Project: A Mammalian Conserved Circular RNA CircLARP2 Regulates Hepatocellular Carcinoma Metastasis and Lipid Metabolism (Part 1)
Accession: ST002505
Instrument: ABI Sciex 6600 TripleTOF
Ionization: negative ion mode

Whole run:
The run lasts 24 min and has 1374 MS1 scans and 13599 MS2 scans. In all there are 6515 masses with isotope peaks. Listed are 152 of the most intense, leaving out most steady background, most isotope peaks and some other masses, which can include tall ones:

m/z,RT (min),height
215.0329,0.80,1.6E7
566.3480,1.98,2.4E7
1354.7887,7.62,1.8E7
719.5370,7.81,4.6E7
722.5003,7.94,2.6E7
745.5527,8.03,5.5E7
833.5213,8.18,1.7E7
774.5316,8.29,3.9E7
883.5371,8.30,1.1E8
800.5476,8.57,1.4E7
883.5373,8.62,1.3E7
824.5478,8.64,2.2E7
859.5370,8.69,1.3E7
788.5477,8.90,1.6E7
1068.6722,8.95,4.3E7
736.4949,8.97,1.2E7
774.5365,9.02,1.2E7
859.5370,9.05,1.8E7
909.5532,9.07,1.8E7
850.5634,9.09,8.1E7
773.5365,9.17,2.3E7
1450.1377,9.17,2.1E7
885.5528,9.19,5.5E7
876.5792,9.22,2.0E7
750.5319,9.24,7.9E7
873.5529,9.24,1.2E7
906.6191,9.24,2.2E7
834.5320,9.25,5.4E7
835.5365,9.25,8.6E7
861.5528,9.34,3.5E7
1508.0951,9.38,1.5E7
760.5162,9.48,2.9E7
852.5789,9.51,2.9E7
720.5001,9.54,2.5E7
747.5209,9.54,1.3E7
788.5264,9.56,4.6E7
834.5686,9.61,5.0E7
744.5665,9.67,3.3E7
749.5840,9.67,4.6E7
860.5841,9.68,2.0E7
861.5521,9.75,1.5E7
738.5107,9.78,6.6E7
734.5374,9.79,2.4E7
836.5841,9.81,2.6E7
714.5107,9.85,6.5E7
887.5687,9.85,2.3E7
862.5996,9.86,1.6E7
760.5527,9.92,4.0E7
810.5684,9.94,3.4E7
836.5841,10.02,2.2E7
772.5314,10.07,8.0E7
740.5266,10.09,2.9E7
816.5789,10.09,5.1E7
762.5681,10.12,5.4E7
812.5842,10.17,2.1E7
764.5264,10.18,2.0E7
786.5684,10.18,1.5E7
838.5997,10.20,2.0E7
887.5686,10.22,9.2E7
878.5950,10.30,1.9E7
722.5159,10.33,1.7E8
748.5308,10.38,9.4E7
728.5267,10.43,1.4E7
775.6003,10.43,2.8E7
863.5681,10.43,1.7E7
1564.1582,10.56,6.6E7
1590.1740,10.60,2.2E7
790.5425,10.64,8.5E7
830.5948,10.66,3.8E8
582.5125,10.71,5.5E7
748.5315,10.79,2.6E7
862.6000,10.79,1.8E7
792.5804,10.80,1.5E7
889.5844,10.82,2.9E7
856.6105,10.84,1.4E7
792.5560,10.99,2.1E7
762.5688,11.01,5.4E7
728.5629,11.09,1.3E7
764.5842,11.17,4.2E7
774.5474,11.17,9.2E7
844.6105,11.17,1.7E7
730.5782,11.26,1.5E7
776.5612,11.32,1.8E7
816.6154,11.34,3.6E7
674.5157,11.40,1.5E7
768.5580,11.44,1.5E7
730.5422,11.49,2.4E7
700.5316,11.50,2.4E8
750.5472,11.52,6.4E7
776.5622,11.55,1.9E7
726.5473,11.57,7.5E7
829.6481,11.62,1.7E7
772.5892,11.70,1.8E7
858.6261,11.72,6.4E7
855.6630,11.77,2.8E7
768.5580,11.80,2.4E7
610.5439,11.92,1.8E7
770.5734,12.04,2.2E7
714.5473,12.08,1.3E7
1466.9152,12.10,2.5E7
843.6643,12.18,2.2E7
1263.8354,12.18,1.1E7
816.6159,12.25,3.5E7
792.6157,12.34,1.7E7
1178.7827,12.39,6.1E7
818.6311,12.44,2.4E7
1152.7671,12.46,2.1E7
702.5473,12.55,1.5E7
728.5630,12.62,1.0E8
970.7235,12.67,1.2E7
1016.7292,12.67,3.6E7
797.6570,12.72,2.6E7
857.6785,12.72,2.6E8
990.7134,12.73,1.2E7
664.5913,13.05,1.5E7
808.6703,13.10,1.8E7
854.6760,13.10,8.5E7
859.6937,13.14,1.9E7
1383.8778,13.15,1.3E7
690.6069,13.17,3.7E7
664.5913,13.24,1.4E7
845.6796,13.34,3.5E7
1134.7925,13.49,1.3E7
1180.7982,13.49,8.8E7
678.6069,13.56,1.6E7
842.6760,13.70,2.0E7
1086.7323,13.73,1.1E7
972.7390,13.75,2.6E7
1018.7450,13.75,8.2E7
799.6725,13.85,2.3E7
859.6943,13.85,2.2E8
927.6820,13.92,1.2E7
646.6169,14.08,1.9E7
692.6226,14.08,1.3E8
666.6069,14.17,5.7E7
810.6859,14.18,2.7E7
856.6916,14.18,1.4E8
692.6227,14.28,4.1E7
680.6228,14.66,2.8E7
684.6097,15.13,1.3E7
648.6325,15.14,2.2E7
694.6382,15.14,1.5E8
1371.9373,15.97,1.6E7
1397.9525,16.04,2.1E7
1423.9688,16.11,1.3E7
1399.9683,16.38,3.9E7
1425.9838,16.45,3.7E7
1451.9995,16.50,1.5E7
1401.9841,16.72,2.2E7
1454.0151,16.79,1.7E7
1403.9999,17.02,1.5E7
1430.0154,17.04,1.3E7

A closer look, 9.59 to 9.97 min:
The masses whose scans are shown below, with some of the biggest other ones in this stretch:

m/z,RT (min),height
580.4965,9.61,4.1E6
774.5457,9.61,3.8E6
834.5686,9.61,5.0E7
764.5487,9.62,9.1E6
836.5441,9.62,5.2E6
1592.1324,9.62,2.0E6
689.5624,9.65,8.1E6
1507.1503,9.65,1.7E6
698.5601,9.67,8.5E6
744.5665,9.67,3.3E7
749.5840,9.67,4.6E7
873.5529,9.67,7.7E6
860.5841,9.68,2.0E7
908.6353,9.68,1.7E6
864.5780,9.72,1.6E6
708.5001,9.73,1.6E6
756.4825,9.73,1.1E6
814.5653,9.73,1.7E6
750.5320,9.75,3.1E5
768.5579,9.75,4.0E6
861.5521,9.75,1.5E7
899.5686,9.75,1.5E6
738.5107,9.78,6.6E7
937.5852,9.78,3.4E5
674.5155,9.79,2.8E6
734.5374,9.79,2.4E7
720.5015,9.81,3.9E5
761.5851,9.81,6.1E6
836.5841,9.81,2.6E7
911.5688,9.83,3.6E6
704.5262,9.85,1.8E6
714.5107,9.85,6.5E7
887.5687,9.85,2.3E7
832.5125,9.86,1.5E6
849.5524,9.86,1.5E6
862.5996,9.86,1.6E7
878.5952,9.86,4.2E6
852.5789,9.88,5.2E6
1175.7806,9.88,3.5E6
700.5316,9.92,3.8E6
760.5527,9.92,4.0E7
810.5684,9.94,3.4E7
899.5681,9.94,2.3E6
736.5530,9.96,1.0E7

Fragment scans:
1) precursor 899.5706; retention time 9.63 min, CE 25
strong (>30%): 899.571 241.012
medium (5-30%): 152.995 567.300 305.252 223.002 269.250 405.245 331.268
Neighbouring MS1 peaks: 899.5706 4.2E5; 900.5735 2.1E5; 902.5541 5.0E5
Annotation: Likely the lipid PI 39:4 (C48H85O13P, [M-H]-). (p = 0.80).
Annotated peaks:
899.571 C48H84O13P- (precursor)
405.245 C27H33O3-
269.250 C17H33O2-
241.012 C6H10O8P-
223.002 C6H8O7P-
152.995 C3H6O5P-

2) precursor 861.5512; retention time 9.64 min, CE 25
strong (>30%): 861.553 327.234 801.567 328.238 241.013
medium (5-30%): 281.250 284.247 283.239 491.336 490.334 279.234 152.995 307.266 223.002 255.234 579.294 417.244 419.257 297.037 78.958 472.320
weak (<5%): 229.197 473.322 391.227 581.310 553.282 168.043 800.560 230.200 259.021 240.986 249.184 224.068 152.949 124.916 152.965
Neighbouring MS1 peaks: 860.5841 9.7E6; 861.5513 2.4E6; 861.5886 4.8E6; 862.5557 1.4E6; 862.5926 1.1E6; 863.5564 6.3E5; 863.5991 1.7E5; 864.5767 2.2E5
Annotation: Likely formula C45H83O13P ([M-H]-, ion C45H82O13P-). This scan alone may not settle the call. (p = 0.92) The spectrum may be mixed.
Annotated peaks:
861.553 C45H82O13P- (precursor)
581.310 C27H50O11P-
579.294 C27H48O11P-
473.322 C36H41-
417.244 C28H33O3-
391.227 C19H36O6P-
327.234 C22H31O2-
307.266 C20H35O2-
281.250 C18H33O2-
279.234 C18H31O2-
255.234 C16H31O2-
241.013 C6H10O8P-
229.197 C17H25-
223.002 C6H8O7P-
152.995 C3H6O5P-

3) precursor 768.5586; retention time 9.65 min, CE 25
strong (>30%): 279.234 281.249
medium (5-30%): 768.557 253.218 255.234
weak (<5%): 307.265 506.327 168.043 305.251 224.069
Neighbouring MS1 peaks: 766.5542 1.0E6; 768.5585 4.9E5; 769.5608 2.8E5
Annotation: Likely formula C43H80NO8P ([M-H]-, ion C43H79NO8P-). (p = 0.99). Class: Glycerophospholipids.
Candidates for C43H80NO8P [M-H]-, with the chance of each:
PE-NMe2(18:2(9Z,12Z)/18:1(9Z)), CCCCCC=CCC=CCCCCCCCC(=O)OCC(COP(=O)(O)OCCN(C)C)OC(=O)CCCCCCCC=CCCCCCCCC 14%
PE-NMe2(18:1(9Z)/18:2(9Z,12Z)), CCCCCC=CCC=CCCCCCCCC(=O)OC(COC(=O)CCCCCCCC=CCCCCCCCC)COP(=O)(O)OCCN(C)C 3%
something else 83%
Annotated peaks:
768.557 C43H79NO8P- (precursor)
307.265 C20H35O2-
281.249 C18H33O2-
279.234 C18H31O2-
255.234 C16H31O2-
253.218 C16H29O2-

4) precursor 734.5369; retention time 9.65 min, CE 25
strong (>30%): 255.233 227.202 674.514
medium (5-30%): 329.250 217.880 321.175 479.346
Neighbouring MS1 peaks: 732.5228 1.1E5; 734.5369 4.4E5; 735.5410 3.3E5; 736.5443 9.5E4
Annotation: Level 4: C39H77NO9P-.
Annotated peaks:
674.514 C37H73NO7P-
329.250 C22H33O2-
255.233 C16H31O2-
227.202 C14H27O2-

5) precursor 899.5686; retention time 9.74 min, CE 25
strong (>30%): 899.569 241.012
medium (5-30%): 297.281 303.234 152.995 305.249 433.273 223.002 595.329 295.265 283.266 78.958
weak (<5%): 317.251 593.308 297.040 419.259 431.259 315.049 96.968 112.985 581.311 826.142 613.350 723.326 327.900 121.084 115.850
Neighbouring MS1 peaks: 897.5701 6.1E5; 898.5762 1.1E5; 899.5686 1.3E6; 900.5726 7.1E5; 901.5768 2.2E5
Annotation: phosphatidylinositol; PI 39:4; C48H85O13P; [M-H]-. Only the total of carbons and double bonds is known.
Annotated peaks:
899.569 C48H84O13P- (precursor)
581.311 C27H50O11P-
433.273 C22H42O6P-
431.259 C22H40O6P-
419.259 C21H40O6P-
315.049 C9H16O10P-
305.249 C20H33O2-
303.234 C20H31O2-
297.281 C19H37O2-
297.040 C9H14O9P-
295.265 C19H35O2-
283.266 C18H35O2-
241.012 C6H10O8P-
223.002 C6H8O7P-
152.995 C3H6O5P-

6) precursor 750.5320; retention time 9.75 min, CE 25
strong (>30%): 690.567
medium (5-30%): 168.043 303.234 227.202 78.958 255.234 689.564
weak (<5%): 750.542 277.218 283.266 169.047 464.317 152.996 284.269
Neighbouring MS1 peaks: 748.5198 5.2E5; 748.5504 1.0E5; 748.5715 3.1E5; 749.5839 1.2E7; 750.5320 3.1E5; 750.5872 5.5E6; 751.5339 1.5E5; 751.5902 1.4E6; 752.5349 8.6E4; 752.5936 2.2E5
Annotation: Best ion formula, uncertain: C39H77NO10P-. Another ion of the same compound would help confirm this. Some main peaks are unassigned, so the spectrum may be mixed. The spectrum may be mixed.

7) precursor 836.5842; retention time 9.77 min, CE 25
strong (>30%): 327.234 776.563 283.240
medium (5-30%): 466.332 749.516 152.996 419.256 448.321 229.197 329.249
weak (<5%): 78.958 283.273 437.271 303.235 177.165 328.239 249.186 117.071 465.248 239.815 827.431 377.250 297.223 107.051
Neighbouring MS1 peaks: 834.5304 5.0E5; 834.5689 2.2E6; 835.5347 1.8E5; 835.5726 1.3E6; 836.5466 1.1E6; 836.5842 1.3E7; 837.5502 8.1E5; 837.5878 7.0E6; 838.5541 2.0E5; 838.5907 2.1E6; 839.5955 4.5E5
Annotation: A weak lead: PC O-38:6, C46H82NO7P, [M+HCOO]-. (p = 0.68).
Annotated peaks:
776.563 C45H79NO7P-
749.516 C43H74O8P-
466.332 C23H49NO6P-
448.321 C23H47NO5P-
437.271 C28H37O4-
329.249 C22H33O2-
327.234 C22H31O2-
229.197 C17H25-
152.996 C3H6O5P-

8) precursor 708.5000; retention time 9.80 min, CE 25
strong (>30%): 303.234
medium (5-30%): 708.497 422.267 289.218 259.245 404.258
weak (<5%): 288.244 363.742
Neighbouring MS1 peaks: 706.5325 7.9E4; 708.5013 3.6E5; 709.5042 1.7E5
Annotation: Likely formula C40H72NO7P ([M-H]-, ion C40H71NO7P-). (p = 0.99).
Annotated peaks:
708.497 C40H71NO7P- (precursor)
404.258 C20H39NO5P-
303.234 C20H31O2-
289.218 C19H29O2-

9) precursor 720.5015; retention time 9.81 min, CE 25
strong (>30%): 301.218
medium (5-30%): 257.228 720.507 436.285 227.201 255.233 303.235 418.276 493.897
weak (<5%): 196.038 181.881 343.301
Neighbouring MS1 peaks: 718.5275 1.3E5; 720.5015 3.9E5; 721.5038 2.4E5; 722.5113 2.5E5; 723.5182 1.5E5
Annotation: C41H72NO7P, seen as [M-H]-: PE O-36:6.
Annotated peaks:
720.507 C41H71NO7P- (precursor)
436.285 C21H43NO6P-
303.235 C20H31O2-
301.218 C20H29O2-
257.228 C19H29-

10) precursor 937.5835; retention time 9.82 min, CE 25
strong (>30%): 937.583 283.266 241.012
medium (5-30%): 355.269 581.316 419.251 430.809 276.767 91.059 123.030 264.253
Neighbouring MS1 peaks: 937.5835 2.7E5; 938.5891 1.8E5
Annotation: Likely formula C51H87O13P ([M-H]-, ion C51H86O13P-).

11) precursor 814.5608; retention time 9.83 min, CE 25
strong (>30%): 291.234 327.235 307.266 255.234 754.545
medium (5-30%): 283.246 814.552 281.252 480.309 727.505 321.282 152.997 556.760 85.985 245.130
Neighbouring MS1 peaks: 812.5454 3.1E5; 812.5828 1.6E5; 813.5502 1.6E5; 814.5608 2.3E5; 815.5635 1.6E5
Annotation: Elutes with scan 3, and the two masses fit one molecule, C43H80NO8P, as [M-H]- there and [M+HCOO]- here. Lipid: PC 16:0_19:3 (C43H80NO8P, [M+HCOO]-).
Annotated peaks:
321.282 C21H37O2-
307.266 C20H35O2-
291.234 C19H31O2-
255.234 C16H31O2-
152.997 C3H6O5P-

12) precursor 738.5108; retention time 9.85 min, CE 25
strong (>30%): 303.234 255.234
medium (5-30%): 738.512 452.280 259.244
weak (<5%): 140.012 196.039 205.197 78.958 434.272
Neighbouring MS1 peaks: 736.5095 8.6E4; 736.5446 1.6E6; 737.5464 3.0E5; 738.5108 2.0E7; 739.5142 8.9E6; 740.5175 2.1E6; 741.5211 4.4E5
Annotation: phosphatidylethanolamine; PE 16:0_20:4; C41H74NO8P; [M-H]-.
Annotated peaks:
738.512 C41H73NO8P- (precursor)
452.280 C21H43NO7P-
303.234 C20H31O2-
259.244 C19H31-
255.234 C16H31O2-
140.012 C2H7NO4P-

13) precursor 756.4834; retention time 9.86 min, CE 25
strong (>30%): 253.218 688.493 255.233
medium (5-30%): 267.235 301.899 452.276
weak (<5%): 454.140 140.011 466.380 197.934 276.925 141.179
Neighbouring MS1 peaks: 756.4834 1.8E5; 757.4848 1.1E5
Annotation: Candidate ion formulas, none certain: C42H66N3O9-, score 0.29.

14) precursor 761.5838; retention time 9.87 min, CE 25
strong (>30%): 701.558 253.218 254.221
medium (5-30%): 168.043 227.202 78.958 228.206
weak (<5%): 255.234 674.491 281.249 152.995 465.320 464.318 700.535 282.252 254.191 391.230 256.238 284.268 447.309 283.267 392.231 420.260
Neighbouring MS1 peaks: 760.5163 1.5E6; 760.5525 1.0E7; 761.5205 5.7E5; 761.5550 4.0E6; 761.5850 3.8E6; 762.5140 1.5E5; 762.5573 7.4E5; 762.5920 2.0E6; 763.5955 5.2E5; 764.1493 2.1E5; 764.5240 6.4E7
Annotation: Best ion formula, uncertain: C41H82N2O8P-. The spectrum may be mixed.

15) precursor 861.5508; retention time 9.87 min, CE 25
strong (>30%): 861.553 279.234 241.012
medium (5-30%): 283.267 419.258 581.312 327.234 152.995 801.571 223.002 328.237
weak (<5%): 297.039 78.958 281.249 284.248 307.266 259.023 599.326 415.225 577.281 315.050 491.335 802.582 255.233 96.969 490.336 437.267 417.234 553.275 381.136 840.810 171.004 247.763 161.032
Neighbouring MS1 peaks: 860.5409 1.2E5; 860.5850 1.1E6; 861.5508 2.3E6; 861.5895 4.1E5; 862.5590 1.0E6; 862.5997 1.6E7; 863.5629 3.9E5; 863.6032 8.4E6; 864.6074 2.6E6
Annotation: Likely formula C45H83O13P ([M-H]-, ion C45H82O13P-). (p = 0.97).
Annotated peaks:
861.553 C45H82O13P- (precursor)
581.312 C27H50O11P-
577.281 C27H46O11P-
419.258 C21H40O6P-
327.234 C22H31O2-
315.050 C9H16O10P-
307.266 C20H35O2-
297.039 C9H14O9P-
281.249 C18H33O2-
279.234 C18H31O2-
259.023 C6H12O9P-
255.233 C16H31O2-
241.012 C6H10O8P-
223.002 C6H8O7P-
152.995 C3H6O5P-
96.969 H2O4P-

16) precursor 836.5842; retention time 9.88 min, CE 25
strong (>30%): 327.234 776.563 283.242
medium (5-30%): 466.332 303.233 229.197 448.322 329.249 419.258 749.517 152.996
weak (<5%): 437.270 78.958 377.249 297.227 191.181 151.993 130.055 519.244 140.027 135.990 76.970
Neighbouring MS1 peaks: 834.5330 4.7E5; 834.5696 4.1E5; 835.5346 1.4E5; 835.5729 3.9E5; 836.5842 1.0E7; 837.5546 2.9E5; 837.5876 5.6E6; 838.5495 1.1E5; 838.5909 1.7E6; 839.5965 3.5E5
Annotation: A weak lead: PC O-38:6, C46H82NO7P, [M+HCOO]-. (p = 0.68).
Annotated peaks:
776.563 C45H79NO7P-
749.517 C43H74O8P-
466.332 C23H49NO6P-
448.322 C23H47NO5P-
419.258 C21H40O6P-
329.249 C22H33O2-
327.234 C22H31O2-
303.233 C20H31O2-
229.197 C17H25-
152.996 C3H6O5P-

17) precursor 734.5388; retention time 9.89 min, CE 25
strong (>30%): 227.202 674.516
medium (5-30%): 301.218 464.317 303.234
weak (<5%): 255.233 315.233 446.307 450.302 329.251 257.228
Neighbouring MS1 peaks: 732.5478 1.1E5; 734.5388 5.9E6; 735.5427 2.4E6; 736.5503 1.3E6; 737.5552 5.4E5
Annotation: A weak lead: PC O-30:1, C38H76NO7P, [M+HCOO]-. (p = 0.53).
Annotated peaks:
674.516 C37H73NO7P-
464.317 C23H47NO6P-
303.234 C20H31O2-
301.218 C20H29O2-
255.233 C16H31O2-
227.202 C14H27O2-

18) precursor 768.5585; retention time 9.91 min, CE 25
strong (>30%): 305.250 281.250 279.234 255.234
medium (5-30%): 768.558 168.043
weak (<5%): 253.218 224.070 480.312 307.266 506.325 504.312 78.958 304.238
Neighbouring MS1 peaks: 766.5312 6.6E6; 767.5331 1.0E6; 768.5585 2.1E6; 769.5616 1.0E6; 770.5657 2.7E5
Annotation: Comes out with scan 11, and together they fit one molecule, C43H80NO8P, as [M+HCOO]- there and [M-H]- here. [M-H]- of PE 38:3, C43H80NO8P. (p = 0.97).
Annotated peaks:
768.558 C43H79NO8P- (precursor)
480.312 C23H47NO7P-
305.250 C20H33O2-
281.250 C18H33O2-
279.234 C18H31O2-
255.234 C16H31O2-
253.218 C16H29O2-
224.070 C7H15NO5P-
168.043 C4H11NO4P-

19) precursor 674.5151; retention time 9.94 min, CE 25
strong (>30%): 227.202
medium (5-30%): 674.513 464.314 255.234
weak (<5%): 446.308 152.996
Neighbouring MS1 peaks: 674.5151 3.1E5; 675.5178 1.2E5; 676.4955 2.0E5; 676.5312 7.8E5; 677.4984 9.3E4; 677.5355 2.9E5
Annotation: Appears at about the same time as scan 17, whose fragments include this mass, so it may be a piece formed before the scan. Going by this scan only: Likely formula C37H74NO7P ([M-H]-, ion C37H73NO7P-). (p = 1.00). Class: Glycerophospholipids.
Annotated peaks:
674.513 C37H73NO7P- (precursor)
255.234 C16H31O2-
227.202 C14H27O2-

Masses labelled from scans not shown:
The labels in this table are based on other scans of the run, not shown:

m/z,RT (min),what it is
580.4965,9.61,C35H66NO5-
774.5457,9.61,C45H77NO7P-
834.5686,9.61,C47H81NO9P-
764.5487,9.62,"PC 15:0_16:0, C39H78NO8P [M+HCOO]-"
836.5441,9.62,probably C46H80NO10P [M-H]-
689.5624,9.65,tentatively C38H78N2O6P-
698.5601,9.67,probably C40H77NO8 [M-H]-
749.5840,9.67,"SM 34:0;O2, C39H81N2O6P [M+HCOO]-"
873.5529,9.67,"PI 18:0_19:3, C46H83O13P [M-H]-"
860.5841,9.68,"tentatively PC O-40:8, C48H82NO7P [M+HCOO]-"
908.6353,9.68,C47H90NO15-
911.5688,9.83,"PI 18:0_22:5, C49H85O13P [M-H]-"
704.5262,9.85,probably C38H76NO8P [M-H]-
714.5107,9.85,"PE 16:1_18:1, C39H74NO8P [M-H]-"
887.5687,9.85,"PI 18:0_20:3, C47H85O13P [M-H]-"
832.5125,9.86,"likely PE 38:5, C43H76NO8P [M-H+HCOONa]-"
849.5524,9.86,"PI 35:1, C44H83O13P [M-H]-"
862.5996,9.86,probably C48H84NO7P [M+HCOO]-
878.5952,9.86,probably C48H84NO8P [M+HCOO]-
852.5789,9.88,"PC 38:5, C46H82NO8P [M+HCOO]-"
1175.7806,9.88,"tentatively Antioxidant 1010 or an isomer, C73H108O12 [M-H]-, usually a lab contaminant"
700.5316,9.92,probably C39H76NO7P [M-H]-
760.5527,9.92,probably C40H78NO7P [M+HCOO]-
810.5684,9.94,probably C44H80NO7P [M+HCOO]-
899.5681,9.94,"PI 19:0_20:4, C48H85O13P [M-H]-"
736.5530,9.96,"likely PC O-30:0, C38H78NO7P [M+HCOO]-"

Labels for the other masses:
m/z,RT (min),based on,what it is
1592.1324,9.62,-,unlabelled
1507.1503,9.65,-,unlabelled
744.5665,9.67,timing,probably [M+HCOO]- of the molecule that gives 698.5601 (C40H77NO8)
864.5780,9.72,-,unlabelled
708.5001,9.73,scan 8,probably C40H72NO7P [M-H]-
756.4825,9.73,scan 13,unlabelled
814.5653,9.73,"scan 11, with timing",probably [M+HCOO]- of the molecule that gives 768.5579 (PE 38:3)
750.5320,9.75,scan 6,tentatively C39H77NO10P- (the spectrum may be mixed)
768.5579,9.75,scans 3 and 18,"PE 38:3, C43H80NO8P [M-H]-"
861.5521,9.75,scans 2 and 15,probably C45H83O13P [M-H]- (the spectrum may be mixed)
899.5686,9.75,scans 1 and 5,"likely PI 39:4, C48H85O13P [M-H]-"
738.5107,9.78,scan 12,"PE 16:0_20:4, C41H74NO8P [M-H]-"
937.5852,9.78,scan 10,probably C51H87O13P [M-H]-
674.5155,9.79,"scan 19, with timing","C37H73NO7P-, probably an in-source fragment of the molecule that gives 734.5374 (tentatively PC O-30:1)"
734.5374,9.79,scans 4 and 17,"tentatively PC O-30:1, C38H76NO7P [M+HCOO]-"
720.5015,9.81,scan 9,"putatively PE O-36:6, C41H72NO7P [M-H]-"
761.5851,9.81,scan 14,tentatively C41H82N2O8P- (the spectrum may be mixed)
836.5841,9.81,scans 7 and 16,"tentatively PC O-38:6, C46H82NO7P [M+HCOO]-"

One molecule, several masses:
- At 9.67 min, 2 masses probably come from one molecule, C40H77NO8: 698.5601 [M-H]- and 744.5665 [M+HCOO]-.
- At 9.75 min, 2 masses probably come from one molecule, PE 38:3 (C43H80NO8P): 768.5579 [M-H]- and 814.5653 [M+HCOO]-.
- At 9.79 min, 2 masses probably come from one molecule, tentatively PC O-30:1 (C38H76NO7P): 734.5374 [M+HCOO]- and 674.5155 fragment.